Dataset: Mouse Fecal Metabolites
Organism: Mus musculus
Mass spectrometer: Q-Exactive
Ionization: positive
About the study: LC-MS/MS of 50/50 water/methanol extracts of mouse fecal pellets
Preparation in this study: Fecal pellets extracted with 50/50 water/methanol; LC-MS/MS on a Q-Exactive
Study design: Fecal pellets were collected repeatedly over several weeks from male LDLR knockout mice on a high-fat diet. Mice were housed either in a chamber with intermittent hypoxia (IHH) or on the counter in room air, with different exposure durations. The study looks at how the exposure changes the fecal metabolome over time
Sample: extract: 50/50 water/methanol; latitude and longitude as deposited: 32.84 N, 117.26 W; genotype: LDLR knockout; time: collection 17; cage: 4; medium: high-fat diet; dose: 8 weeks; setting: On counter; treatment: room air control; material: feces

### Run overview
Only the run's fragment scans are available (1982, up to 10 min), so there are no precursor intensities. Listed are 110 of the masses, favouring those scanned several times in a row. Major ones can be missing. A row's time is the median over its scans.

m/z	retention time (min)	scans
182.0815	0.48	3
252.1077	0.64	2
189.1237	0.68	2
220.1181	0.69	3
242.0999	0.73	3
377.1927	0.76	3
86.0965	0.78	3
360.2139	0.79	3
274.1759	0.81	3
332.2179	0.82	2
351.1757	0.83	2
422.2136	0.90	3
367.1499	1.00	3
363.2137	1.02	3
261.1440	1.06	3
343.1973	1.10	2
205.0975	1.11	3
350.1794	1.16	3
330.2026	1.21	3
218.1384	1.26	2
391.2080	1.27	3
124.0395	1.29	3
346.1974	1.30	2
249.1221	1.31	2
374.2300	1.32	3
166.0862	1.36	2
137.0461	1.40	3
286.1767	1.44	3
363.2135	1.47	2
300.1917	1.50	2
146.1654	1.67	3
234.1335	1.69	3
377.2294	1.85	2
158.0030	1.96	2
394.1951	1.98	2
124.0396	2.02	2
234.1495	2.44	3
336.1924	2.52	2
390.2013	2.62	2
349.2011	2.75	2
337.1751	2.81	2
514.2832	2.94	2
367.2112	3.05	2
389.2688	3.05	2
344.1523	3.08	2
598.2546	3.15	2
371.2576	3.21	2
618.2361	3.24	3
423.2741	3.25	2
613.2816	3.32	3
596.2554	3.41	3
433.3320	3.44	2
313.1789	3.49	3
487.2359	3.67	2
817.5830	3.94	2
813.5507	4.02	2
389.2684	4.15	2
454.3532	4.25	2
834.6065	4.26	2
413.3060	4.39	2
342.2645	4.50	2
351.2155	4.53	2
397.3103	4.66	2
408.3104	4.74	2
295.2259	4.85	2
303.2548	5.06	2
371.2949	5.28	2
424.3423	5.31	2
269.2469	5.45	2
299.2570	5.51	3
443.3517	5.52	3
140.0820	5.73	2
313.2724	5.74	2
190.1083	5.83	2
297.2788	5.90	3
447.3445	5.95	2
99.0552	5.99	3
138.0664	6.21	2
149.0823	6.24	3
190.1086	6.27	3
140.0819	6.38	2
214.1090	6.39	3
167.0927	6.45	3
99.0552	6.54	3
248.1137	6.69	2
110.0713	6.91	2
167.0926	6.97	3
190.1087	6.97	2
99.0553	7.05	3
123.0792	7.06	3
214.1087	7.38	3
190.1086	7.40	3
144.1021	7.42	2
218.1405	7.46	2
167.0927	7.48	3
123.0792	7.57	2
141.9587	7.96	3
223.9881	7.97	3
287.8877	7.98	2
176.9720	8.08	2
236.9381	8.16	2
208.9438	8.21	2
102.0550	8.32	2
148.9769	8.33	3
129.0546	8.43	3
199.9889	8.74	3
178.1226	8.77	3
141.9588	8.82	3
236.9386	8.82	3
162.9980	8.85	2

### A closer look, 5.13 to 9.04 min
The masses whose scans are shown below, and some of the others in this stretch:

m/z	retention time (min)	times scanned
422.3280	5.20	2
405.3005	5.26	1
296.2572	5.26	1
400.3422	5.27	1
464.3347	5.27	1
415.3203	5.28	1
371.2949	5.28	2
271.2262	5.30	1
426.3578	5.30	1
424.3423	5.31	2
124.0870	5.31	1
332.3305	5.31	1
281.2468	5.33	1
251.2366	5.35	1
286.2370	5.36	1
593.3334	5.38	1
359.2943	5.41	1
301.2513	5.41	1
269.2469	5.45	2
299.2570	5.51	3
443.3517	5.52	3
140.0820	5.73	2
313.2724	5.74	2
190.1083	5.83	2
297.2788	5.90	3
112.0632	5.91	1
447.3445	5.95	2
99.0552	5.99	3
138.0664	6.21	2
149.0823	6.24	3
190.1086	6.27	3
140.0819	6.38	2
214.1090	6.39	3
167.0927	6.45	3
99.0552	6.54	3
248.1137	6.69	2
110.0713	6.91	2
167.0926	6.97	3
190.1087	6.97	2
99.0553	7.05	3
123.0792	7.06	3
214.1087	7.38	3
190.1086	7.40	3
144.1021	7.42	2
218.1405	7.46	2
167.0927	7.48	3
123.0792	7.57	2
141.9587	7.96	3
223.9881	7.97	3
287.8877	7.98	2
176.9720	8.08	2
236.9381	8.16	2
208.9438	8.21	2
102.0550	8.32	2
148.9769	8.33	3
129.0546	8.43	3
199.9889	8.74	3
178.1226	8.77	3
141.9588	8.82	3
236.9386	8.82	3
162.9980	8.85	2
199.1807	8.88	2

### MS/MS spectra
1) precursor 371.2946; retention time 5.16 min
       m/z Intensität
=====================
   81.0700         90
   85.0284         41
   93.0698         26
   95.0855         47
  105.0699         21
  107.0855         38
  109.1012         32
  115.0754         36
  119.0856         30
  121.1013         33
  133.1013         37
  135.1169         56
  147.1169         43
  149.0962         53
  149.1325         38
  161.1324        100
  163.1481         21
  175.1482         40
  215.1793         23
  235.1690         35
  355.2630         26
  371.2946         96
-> Ion formula C25H39O2+; adduct and structure open. (p = 1.00). Class: Steroids and steroid derivatives.
Peak assignments:
m/z 81.0700 C6H9+
m/z 85.0284 C4H5O2+
m/z 93.0698 C7H9+
m/z 95.0855 C7H11+
m/z 105.0699 C8H9+
m/z 107.0855 C8H11+
m/z 109.1012 C8H13+
m/z 115.0754 C6H11O2+
m/z 119.0856 C9H11+
m/z 121.1013 C9H13+
m/z 133.1013 C10H13+
m/z 135.1169 C10H15+
m/z 147.1169 C11H15+
m/z 149.0962 C10H13O+
m/z 149.1325 C11H17+
m/z 161.1324 C12H17+
m/z 163.1481 C12H19+
m/z 175.1482 C13H19+
m/z 215.1793 C16H23+
m/z 235.1690 C15H23O2+
m/z 355.2630 C24H35O2+ (CH4 lost)
m/z 371.2946 C25H39O2+ (precursor)

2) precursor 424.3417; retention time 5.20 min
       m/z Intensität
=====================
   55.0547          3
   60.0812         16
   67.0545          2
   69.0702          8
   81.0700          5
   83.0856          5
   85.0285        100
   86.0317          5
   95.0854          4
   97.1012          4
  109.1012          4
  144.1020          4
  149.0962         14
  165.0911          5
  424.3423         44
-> Ion formula C25H46NO4+; adduct and structure open. (p = 1.00). Class: Fatty Acyls.
Peak assignments:
m/z 60.0812 C3H10N+
m/z 69.0702 C5H9+
m/z 81.0700 C6H9+
m/z 83.0856 C6H11+
m/z 85.0285 C4H5O2+
m/z 95.0854 C7H11+
m/z 149.0962 C10H13O+
m/z 165.0911 C10H13O2+
m/z 424.3423 C25H46NO4+ (precursor)

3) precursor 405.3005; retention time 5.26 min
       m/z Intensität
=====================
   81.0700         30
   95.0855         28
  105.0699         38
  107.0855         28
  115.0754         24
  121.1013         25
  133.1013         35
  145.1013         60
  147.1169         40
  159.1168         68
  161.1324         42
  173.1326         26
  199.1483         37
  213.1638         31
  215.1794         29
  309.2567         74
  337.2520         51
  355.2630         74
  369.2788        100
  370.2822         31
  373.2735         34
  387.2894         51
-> C25H40O4, [M+H]+: methyl (3alpha)-3-hydroxy-12-oxocholan-24-oate or an isomer (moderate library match). COC(=O)CCC(C)C1CCC2C3CCC4CC(O)CCC4(C)C3CC(=O)C12C. (Lipids and lipid-like molecules / Steroids and steroid derivatives).
Peak assignments:
m/z 81.0700 C6H9+
m/z 95.0855 C7H11+
m/z 105.0699 C8H9+
m/z 107.0855 C8H11+
m/z 121.1013 C9H13+
m/z 133.1013 C10H13+
m/z 145.1013 C11H13+
m/z 147.1169 C11H15+
m/z 159.1168 C12H15+
m/z 161.1324 C12H17+
m/z 173.1326 C13H17+
m/z 199.1483 C15H19+
m/z 213.1638 C16H21+
m/z 215.1794 C16H23+
m/z 309.2567 C23H33+
m/z 337.2520 C24H33O+
m/z 355.2630 C24H35O2+
m/z 369.2788 C25H37O2+ (2 H2O lost)
m/z 373.2735 C24H37O3+ (CH4O lost)
m/z 387.2894 C25H39O3+ (H2O lost)

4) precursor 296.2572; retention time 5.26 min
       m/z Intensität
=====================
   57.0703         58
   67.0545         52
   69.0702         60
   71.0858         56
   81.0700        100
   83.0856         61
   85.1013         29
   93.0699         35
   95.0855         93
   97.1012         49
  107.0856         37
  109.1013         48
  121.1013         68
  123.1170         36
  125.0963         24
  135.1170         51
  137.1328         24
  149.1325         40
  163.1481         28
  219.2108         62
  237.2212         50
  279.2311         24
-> Ion formula probably C18H34NO2+. A better scan would help confirm this. (p = 0.78).
Peak assignments:
m/z 57.0703 C4H9+
m/z 67.0545 C5H7+
m/z 69.0702 C5H9+
m/z 71.0858 C5H11+
m/z 81.0700 C6H9+
m/z 83.0856 C6H11+
m/z 85.1013 C6H13+
m/z 93.0699 C7H9+
m/z 95.0855 C7H11+
m/z 97.1012 C7H13+
m/z 107.0856 C8H11+
m/z 109.1013 C8H13+
m/z 121.1013 C9H13+
m/z 123.1170 C9H15+
m/z 125.0963 C8H13O+
m/z 135.1170 C10H15+
m/z 137.1328 C10H17+
m/z 149.1325 C11H17+
m/z 163.1481 C12H19+
m/z 219.2108 C16H27+ (C2H7NO2 lost)
m/z 237.2212 C16H29O+ (C2H5NO lost)
m/z 279.2311 C18H31O2+ (NH3 lost)

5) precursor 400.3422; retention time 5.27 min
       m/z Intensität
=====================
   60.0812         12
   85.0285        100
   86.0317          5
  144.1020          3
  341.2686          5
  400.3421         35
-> Ion formula C23H46NO4+; adduct and structure open. (p = 1.00). Class: Fatty Acyls.
Peak assignments:
m/z 60.0812 C3H10N+
m/z 85.0285 C4H5O2+
m/z 341.2686 C20H37O4+ (C3H9N lost)
m/z 400.3421 C23H46NO4+ (precursor)

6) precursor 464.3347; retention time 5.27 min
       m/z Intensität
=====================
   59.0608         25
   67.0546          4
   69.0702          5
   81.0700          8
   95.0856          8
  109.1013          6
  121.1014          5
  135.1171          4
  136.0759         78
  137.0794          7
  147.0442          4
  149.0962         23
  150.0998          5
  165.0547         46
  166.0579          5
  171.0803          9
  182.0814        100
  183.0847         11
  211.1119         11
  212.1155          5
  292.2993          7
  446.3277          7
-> Likely formula C27H45NO5 ([M+H]+, ion C27H46NO5+). (p = 0.96). Class: Carboxylic acids and derivatives.
Peak assignments:
m/z 69.0702 C5H9+
m/z 81.0700 C6H9+
m/z 95.0856 C7H11+
m/z 109.1013 C8H13+
m/z 121.1014 C9H13+
m/z 136.0759 C8H10NO+
m/z 149.0962 C10H13O+
m/z 165.0547 C9H9O3+
m/z 171.0803 C12H11O+
m/z 182.0814 C9H12NO3+
m/z 211.1119 C15H15O+
m/z 292.2993 C20H38N+
m/z 446.3277 C27H44NO4+ (H2O lost)

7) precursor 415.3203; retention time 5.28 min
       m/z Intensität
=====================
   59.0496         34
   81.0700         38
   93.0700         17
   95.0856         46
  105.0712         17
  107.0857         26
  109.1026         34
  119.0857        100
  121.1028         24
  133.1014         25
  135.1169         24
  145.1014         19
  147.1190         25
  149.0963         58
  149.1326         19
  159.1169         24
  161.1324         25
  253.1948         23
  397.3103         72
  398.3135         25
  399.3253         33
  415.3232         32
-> Ion formula C27H43O3+; adduct and structure open. (p = 1.00). Class: Steroids and steroid derivatives.
Peak assignments:
m/z 59.0496 C3H7O+
m/z 81.0700 C6H9+
m/z 93.0700 C7H9+
m/z 95.0856 C7H11+
m/z 105.0712 C8H9+
m/z 107.0857 C8H11+
m/z 119.0857 C9H11+
m/z 133.1014 C10H13+
m/z 135.1169 C10H15+
m/z 145.1014 C11H13+
m/z 149.0963 C10H13O+
m/z 149.1326 C11H17+
m/z 159.1169 C12H15+
m/z 161.1324 C12H17+
m/z 253.1948 C19H25+
m/z 397.3103 C27H41O2+ (H2O lost)
m/z 415.3232 C27H43O3+ (precursor)

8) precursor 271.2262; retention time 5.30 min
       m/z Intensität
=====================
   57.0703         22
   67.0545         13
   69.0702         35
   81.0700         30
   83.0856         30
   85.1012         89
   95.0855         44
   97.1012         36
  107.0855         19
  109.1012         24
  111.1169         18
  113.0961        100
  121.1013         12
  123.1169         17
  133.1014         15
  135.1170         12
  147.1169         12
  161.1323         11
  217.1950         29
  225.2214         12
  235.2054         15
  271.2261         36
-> Ion formula C16H31O3+; adduct and structure open. (p = 1.00).
Peak assignments:
m/z 57.0703 C4H9+
m/z 67.0545 C5H7+
m/z 69.0702 C5H9+
m/z 81.0700 C6H9+
m/z 83.0856 C6H11+
m/z 85.1012 C6H13+
m/z 95.0855 C7H11+
m/z 97.1012 C7H13+
m/z 107.0855 C8H11+
m/z 109.1012 C8H13+
m/z 111.1169 C8H15+
m/z 113.0961 C7H13O+
m/z 121.1013 C9H13+
m/z 123.1169 C9H15+
m/z 133.1014 C10H13+
m/z 135.1170 C10H15+
m/z 147.1169 C11H15+
m/z 217.1950 C16H25+ (3 H2O lost)
m/z 225.2214 C15H29O+ (CH2O2 lost)
m/z 235.2054 C16H27O+ (2 H2O lost)
m/z 271.2261 C16H31O3+ (precursor)

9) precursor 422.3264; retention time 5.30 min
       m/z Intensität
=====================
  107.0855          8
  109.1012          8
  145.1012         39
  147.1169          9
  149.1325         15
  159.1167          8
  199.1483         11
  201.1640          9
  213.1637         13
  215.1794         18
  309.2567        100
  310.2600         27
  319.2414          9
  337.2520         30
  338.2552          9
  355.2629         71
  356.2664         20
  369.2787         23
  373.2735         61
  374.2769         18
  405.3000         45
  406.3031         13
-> Elutes with scan 3, and together they fit one molecule, C25H40O4, as [M+H]+ there and [M+NH4]+ here. [M+NH4]+ of C25H40O4: methyl (3alpha)-3-hydroxy-12-oxocholan-24-oate, COC(=O)CCC(C)C1CCC2C3CCC4CC(O)CCC4(C)C3CC(=O)C12C, or an isomer much like it. (p = 0.91). Class: Steroids and steroid derivatives.
Structure candidates for C25H40O4 [M+NH4]+, most likely first:
methyl (3alpha)-3-hydroxy-12-oxocholan-24-oate, COC(=O)CCC(C)C1CCC2C3CCC4CC(O)CCC4(C)C3CC(=O)C12C: 0.36
COC1CCC2(C)C(CCC3C2CC(=O)C2(C)C(C(C)CCC(=O)O)CCC32)C1: 0.09
COC(=O)CCC(C)C1CCC2C3CCC4CCCCC4(C)C3C(O)C(=O)C12C: 0.03
not listed: 0.52
Peak assignments:
m/z 107.0855 C8H11+
m/z 109.1012 C8H13+
m/z 145.1012 C11H13+
m/z 147.1169 C11H15+
m/z 149.1325 C11H17+
m/z 159.1167 C12H15+
m/z 199.1483 C15H19+
m/z 201.1640 C15H21+
m/z 213.1637 C16H21+
m/z 215.1794 C16H23+
m/z 309.2567 C23H33+
m/z 319.2414 C24H31+
m/z 337.2520 C24H33O+
m/z 355.2629 C24H35O2+
m/z 369.2787 C25H37O2+ (2 H2O + NH3 lost)
m/z 373.2735 C24H37O3+
m/z 405.3000 C25H41O4+ (NH3 lost)

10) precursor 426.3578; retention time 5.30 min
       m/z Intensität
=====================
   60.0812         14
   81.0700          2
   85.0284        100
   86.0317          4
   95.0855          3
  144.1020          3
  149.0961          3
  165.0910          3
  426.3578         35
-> Ion formula C25H48NO4+; adduct and structure open. (p = 1.00). Class: Fatty Acyls.
Peak assignments:
m/z 60.0812 C3H10N+
m/z 85.0284 C4H5O2+
m/z 426.3578 C25H48NO4+ (precursor)

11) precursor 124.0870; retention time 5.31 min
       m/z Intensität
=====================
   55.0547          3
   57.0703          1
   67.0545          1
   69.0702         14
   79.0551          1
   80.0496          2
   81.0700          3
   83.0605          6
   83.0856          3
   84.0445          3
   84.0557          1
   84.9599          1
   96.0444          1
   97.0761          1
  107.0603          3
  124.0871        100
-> Ion formula C6H10N3+; adduct and structure open. (p = 1.00).
Peak assignments:
m/z 55.0547 C4H7+ (C2H3N3 lost)
m/z 57.0703 C4H9+ (C2HN3 lost)
m/z 67.0545 C5H7+ (CH3N3 lost)
m/z 69.0702 C5H9+ (CHN3 lost)
m/z 80.0496 C5H6N+ (CH4N2 lost)
m/z 83.0605 C4H7N2+ (C2H3N lost)
m/z 84.0557 C3H6N3+ (C3H4 lost)
m/z 97.0761 C5H9N2+ (HCN lost)
m/z 107.0603 C6H7N2+ (NH3 lost)
m/z 124.0871 C6H10N3+ (precursor)

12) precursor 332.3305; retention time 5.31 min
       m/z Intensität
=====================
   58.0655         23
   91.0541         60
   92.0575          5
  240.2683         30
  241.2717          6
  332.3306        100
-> [M]+ of C23H42N: Benzyl-dimethyl-tetradecylammonium, CCCCCCCCCCCCCC[N+](C)(C)Cc1ccccc1, or an isomer much like it. (p = 0.97). Class: Benzene and substituted derivatives.
Peak assignments:
m/z 58.0655 C3H8N+
m/z 91.0541 C7H7+
m/z 240.2683 C16H34N+ (C7H8 lost)
m/z 332.3306 C23H42N+ (precursor)

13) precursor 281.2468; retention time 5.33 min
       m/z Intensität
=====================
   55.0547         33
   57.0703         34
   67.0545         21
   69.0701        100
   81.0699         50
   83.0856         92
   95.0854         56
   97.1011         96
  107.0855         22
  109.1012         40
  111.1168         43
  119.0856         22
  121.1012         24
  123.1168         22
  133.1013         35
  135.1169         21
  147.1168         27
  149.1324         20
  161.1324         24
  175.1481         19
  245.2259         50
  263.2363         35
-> Ion formula C18H33O2+; adduct and structure open. (p = 1.00). Class: Fatty Acyls.
Peak assignments:
m/z 55.0547 C4H7+
m/z 57.0703 C4H9+
m/z 67.0545 C5H7+
m/z 69.0701 C5H9+
m/z 81.0699 C6H9+
m/z 83.0856 C6H11+
m/z 95.0854 C7H11+
m/z 97.1011 C7H13+
m/z 107.0855 C8H11+
m/z 109.1012 C8H13+
m/z 111.1168 C8H15+
m/z 119.0856 C9H11+
m/z 121.1012 C9H13+
m/z 123.1168 C9H15+
m/z 133.1013 C10H13+
m/z 135.1169 C10H15+
m/z 147.1168 C11H15+
m/z 149.1324 C11H17+
m/z 245.2259 C18H29+ (2 H2O lost)
m/z 263.2363 C18H31O+ (H2O lost)

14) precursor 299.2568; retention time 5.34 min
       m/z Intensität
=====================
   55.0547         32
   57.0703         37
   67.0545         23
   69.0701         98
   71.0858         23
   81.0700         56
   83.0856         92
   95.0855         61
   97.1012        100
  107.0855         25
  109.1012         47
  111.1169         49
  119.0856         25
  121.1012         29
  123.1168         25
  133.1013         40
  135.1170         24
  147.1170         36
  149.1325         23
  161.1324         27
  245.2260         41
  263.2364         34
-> Ion formula C18H35O3+; adduct and structure open. (p = 1.00).
Peak assignments:
m/z 55.0547 C4H7+
m/z 57.0703 C4H9+
m/z 67.0545 C5H7+
m/z 69.0701 C5H9+
m/z 71.0858 C5H11+
m/z 81.0700 C6H9+
m/z 83.0856 C6H11+
m/z 95.0855 C7H11+
m/z 97.1012 C7H13+
m/z 107.0855 C8H11+
m/z 109.1012 C8H13+
m/z 111.1169 C8H15+
m/z 119.0856 C9H11+
m/z 121.1012 C9H13+
m/z 123.1168 C9H15+
m/z 133.1013 C10H13+
m/z 135.1170 C10H15+
m/z 147.1170 C11H15+
m/z 149.1325 C11H17+
m/z 161.1324 C12H17+
m/z 245.2260 C18H29+ (3 H2O lost)
m/z 263.2364 C18H31O+ (2 H2O lost)

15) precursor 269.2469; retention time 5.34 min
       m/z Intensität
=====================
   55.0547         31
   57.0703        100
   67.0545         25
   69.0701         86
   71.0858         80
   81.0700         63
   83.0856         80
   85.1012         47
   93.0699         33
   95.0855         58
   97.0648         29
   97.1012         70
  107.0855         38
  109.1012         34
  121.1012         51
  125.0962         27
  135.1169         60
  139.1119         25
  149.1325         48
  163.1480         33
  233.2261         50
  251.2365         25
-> Ion formula C17H33O2+; adduct and structure open. (p = 1.00). Class: Fatty Acyls.
Structure candidates for C17H34O3 [M+H-H2O]+, most likely first:
methyl 7-hydroxyhexadecanoate, CCCCCCCCCC(O)CCCCCC(=O)OC: 0.07
methyl 10-hydroxyhexadecanoate, CCCCCCC(O)CCCCCCCCC(=O)OC: 0.07
methyl 8-hydroxyhexadecanoate, CCCCCCCCC(O)CCCCCCC(=O)OC: 0.06
methyl 6-hydroxyhexadecanoate, CCCCCCCCCCC(O)CCCCC(=O)OC: 0.05
methyl 9-hydroxyhexadecanoate, CCCCCCCC(O)CCCCCCCC(=O)OC: 0.03
not listed: 0.72
Peak assignments:
m/z 55.0547 C4H7+
m/z 57.0703 C4H9+
m/z 67.0545 C5H7+
m/z 69.0701 C5H9+
m/z 71.0858 C5H11+
m/z 81.0700 C6H9+
m/z 83.0856 C6H11+
m/z 85.1012 C6H13+
m/z 93.0699 C7H9+
m/z 95.0855 C7H11+
m/z 97.0648 C6H9O+
m/z 97.1012 C7H13+
m/z 107.0855 C8H11+
m/z 109.1012 C8H13+
m/z 121.1012 C9H13+
m/z 125.0962 C8H13O+
m/z 135.1169 C10H15+
m/z 139.1119 C9H15O+
m/z 233.2261 C17H29+ (2 H2O lost)
m/z 251.2365 C17H31O+ (H2O lost)

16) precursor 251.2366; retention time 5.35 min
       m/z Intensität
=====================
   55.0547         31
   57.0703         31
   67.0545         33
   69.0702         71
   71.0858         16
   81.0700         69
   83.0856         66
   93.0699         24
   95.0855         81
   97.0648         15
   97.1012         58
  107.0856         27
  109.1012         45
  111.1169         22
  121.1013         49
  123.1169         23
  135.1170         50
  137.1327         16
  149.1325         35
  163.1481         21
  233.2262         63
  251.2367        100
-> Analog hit: FA 18:1 | [M+H-H2O]+ | delta -14.0157 | -CH2. That gives C17H31O+.
Peak assignments:
m/z 55.0547 C4H7+
m/z 57.0703 C4H9+
m/z 67.0545 C5H7+
m/z 69.0702 C5H9+
m/z 71.0858 C5H11+
m/z 81.0700 C6H9+
m/z 83.0856 C6H11+
m/z 93.0699 C7H9+
m/z 95.0855 C7H11+
m/z 97.0648 C6H9O+
m/z 97.1012 C7H13+
m/z 107.0856 C8H11+
m/z 109.1012 C8H13+
m/z 111.1169 C8H15+
m/z 121.1013 C9H13+
m/z 123.1169 C9H15+
m/z 135.1170 C10H15+
m/z 137.1327 C10H17+
m/z 149.1325 C11H17+
m/z 163.1481 C12H19+ (C5H12O lost)
m/z 233.2262 C17H29+ (H2O lost)
m/z 251.2367 C17H31O+ (precursor)

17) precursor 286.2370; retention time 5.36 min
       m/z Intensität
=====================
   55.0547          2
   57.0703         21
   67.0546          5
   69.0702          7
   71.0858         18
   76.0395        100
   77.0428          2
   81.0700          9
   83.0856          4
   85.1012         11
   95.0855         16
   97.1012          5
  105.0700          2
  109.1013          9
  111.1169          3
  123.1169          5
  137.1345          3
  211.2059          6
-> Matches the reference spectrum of Gly-C14:0. Formula C16H31NO3, ion [M+H]+, structure CCCCCCCCCCCCCC(=O)NCC(=O)O. Chain, branch and double-bond positions are not determined. (Carboxylic acids and derivatives).
Peak assignments:
m/z 55.0547 C4H7+
m/z 57.0703 C4H9+
m/z 67.0546 C5H7+
m/z 69.0702 C5H9+
m/z 71.0858 C5H11+
m/z 76.0395 C2H6NO2+
m/z 81.0700 C6H9+
m/z 83.0856 C6H11+
m/z 85.1012 C6H13+
m/z 95.0855 C7H11+
m/z 97.1012 C7H13+
m/z 109.1013 C8H13+
m/z 111.1169 C8H15+
m/z 123.1169 C9H15+

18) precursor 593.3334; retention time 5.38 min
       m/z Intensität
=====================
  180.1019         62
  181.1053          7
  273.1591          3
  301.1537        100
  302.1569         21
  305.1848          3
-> Ion formula C33H45N4O6+; adduct and structure open. (p = 1.00). Class: Tetrapyrroles and derivatives.
Peak assignments:
m/z 180.1019 C10H14NO2+
m/z 301.1537 C17H21N2O3+

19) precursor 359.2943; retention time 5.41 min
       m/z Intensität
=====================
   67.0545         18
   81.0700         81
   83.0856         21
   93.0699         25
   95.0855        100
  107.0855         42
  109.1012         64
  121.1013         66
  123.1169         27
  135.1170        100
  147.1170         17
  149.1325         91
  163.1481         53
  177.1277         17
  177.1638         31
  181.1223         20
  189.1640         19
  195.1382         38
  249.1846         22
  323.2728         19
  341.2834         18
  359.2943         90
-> [M+H-H2O]+, C24H40O3, CC(CCC(=O)O)C1CCC2C3CCC4CC(O)CCC4(C)C3CCC12C, Lithocholic acid [level 2]. Compound class: Lipids and lipid-like molecules / Steroids and steroid derivatives.
Peak assignments:
m/z 67.0545 C5H7+
m/z 81.0700 C6H9+
m/z 83.0856 C6H11+
m/z 93.0699 C7H9+
m/z 95.0855 C7H11+
m/z 107.0855 C8H11+
m/z 109.1012 C8H13+
m/z 121.1013 C9H13+
m/z 123.1169 C9H15+
m/z 135.1170 C10H15+
m/z 147.1170 C11H15+
m/z 149.1325 C11H17+
m/z 163.1481 C12H19+
m/z 177.1277 C12H17O+
m/z 177.1638 C13H21+
m/z 181.1223 C11H17O2+
m/z 189.1640 C14H21+
m/z 195.1382 C12H19O2+
m/z 249.1846 C16H25O2+
m/z 323.2728 C24H35+ (2 H2O lost)
m/z 341.2834 C24H37O+ (H2O lost)
m/z 359.2943 C24H39O2+ (precursor)

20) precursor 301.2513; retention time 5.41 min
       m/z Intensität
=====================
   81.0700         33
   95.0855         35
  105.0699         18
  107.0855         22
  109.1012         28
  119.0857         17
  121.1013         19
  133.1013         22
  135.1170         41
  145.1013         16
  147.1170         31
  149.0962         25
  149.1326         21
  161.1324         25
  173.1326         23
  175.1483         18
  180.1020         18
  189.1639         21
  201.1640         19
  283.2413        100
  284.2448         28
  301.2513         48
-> Ion formula C21H33O+; adduct and structure open. (p = 0.99).
Structure candidates, most likely first:
3alpha-hydroxy-5alpha-pregnan-20-one, CC(=O)C1CCC2C3CCC4CC(O)CCC4(C)C3CCC12C as [M+H-H2O]+: 0.16
5alpha-Pregn-2-en-20-one, CC(=O)C1CCC2C3CCC4CC=CCC4(C)C3CCC12C as [M+H]+: 0.04
not listed: 0.80
Peak assignments:
m/z 81.0700 C6H9+
m/z 95.0855 C7H11+
m/z 105.0699 C8H9+
m/z 107.0855 C8H11+
m/z 109.1012 C8H13+
m/z 119.0857 C9H11+
m/z 121.1013 C9H13+
m/z 133.1013 C10H13+
m/z 135.1170 C10H15+
m/z 145.1013 C11H13+
m/z 147.1170 C11H15+
m/z 149.0962 C10H13O+
m/z 149.1326 C11H17+
m/z 161.1324 C12H17+
m/z 173.1326 C13H17+
m/z 175.1483 C13H19+
m/z 189.1639 C14H21+
m/z 201.1640 C15H21+
m/z 283.2413 C21H31+ (H2O lost)
m/z 301.2513 C21H33O+ (precursor)

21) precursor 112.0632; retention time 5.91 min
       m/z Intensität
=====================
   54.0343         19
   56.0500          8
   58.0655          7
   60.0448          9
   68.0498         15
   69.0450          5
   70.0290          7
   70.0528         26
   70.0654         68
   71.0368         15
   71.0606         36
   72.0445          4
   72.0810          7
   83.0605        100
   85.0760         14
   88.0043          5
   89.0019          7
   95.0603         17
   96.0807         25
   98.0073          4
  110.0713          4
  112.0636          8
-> Mass differences fit C2H2O to 70.0528. Low-mass fragments fit 95.0603 C5H7N2+, 83.0605 C4H7N2+, 71.0606 C3H7N2+, 70.0654 C4H8N+, 70.0290 C3H4NO+, 69.0450 C3H5N2+, 68.0498 C4H6N+, 58.0655 C3H8N+, 56.0500 C3H6N+, 54.0343 C3H4N+. No confident formula. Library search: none.

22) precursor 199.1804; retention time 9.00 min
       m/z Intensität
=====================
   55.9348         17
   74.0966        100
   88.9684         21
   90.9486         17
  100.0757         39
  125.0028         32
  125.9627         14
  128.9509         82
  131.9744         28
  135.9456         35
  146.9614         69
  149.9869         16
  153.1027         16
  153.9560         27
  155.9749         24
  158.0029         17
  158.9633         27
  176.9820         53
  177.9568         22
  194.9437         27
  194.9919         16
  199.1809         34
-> Likely formula C11H22N2O ([M+H]+, ion C11H23N2O+). Much of the strong signal is not assigned to this ion.

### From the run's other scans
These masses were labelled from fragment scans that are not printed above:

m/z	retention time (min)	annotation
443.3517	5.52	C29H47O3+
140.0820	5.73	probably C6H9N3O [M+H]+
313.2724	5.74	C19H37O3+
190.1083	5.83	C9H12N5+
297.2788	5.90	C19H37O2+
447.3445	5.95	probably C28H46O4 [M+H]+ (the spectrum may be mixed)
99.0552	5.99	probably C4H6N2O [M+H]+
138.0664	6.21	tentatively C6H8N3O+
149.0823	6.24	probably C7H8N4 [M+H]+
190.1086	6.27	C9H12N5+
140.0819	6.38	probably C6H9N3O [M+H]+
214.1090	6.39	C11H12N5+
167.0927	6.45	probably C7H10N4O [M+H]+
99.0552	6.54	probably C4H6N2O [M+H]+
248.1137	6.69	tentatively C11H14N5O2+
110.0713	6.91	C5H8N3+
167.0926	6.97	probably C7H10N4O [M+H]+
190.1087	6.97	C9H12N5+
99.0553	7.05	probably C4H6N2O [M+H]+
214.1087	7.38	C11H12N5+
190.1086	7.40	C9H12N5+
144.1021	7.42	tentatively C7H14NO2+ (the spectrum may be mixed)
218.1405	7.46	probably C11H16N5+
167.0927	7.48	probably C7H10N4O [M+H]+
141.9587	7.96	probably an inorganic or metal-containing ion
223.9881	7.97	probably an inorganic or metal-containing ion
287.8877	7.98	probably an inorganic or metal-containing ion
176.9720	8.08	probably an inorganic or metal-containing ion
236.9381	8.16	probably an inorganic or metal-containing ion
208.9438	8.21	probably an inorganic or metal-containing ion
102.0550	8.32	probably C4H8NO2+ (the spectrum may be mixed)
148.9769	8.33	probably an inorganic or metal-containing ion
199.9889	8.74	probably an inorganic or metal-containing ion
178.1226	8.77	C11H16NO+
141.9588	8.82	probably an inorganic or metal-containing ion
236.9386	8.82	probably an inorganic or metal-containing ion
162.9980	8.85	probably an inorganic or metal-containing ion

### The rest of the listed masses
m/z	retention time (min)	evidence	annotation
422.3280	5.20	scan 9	methyl (3alpha)-3-hydroxy-12-oxocholan-24-oate or an isomer, C25H40O4 [M+NH4]+
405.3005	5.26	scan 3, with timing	probably [M+H]+ of the molecule that gives 422.3280 (C25H40O4)
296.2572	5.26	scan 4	tentatively C18H34NO2+
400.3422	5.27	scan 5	C23H46NO4+
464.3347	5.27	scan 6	probably C27H45NO5 [M+H]+
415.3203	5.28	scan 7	C27H43O3+
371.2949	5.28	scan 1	C25H39O2+
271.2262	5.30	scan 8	C16H31O3+
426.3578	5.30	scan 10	C25H48NO4+
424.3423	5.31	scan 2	C25H46NO4+
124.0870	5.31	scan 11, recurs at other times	C6H10N3+ (perhaps background, or a peak's tail)
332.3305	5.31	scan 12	Benzyl-dimethyl-tetradecylammonium or an isomer, C23H42N [M]+, usually a lab contaminant
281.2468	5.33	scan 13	C18H33O2+
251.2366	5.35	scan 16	C17H31O+
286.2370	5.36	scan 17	putatively Gly-C14:0 or an isomer, C16H31NO3 [M+H]+
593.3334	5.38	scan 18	C33H45N4O6+
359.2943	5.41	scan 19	putatively Lithocholic acid, C24H40O3 [M+H-H2O]+
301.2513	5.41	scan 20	C21H33O+
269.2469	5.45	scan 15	C17H33O2+
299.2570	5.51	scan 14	C18H35O3+
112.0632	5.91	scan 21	unknown
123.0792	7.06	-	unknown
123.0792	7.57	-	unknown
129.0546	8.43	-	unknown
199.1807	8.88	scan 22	probably C11H22N2O [M+H]+ (the spectrum may be mixed)

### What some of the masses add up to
- At 5.20 min, 2 masses probably come from one molecule, methyl (3alpha)-3-hydroxy-12-oxocholan-24-oate or an isomer (C25H40O4): 422.3280 [M+NH4]+ and 405.3005 [M+H]+.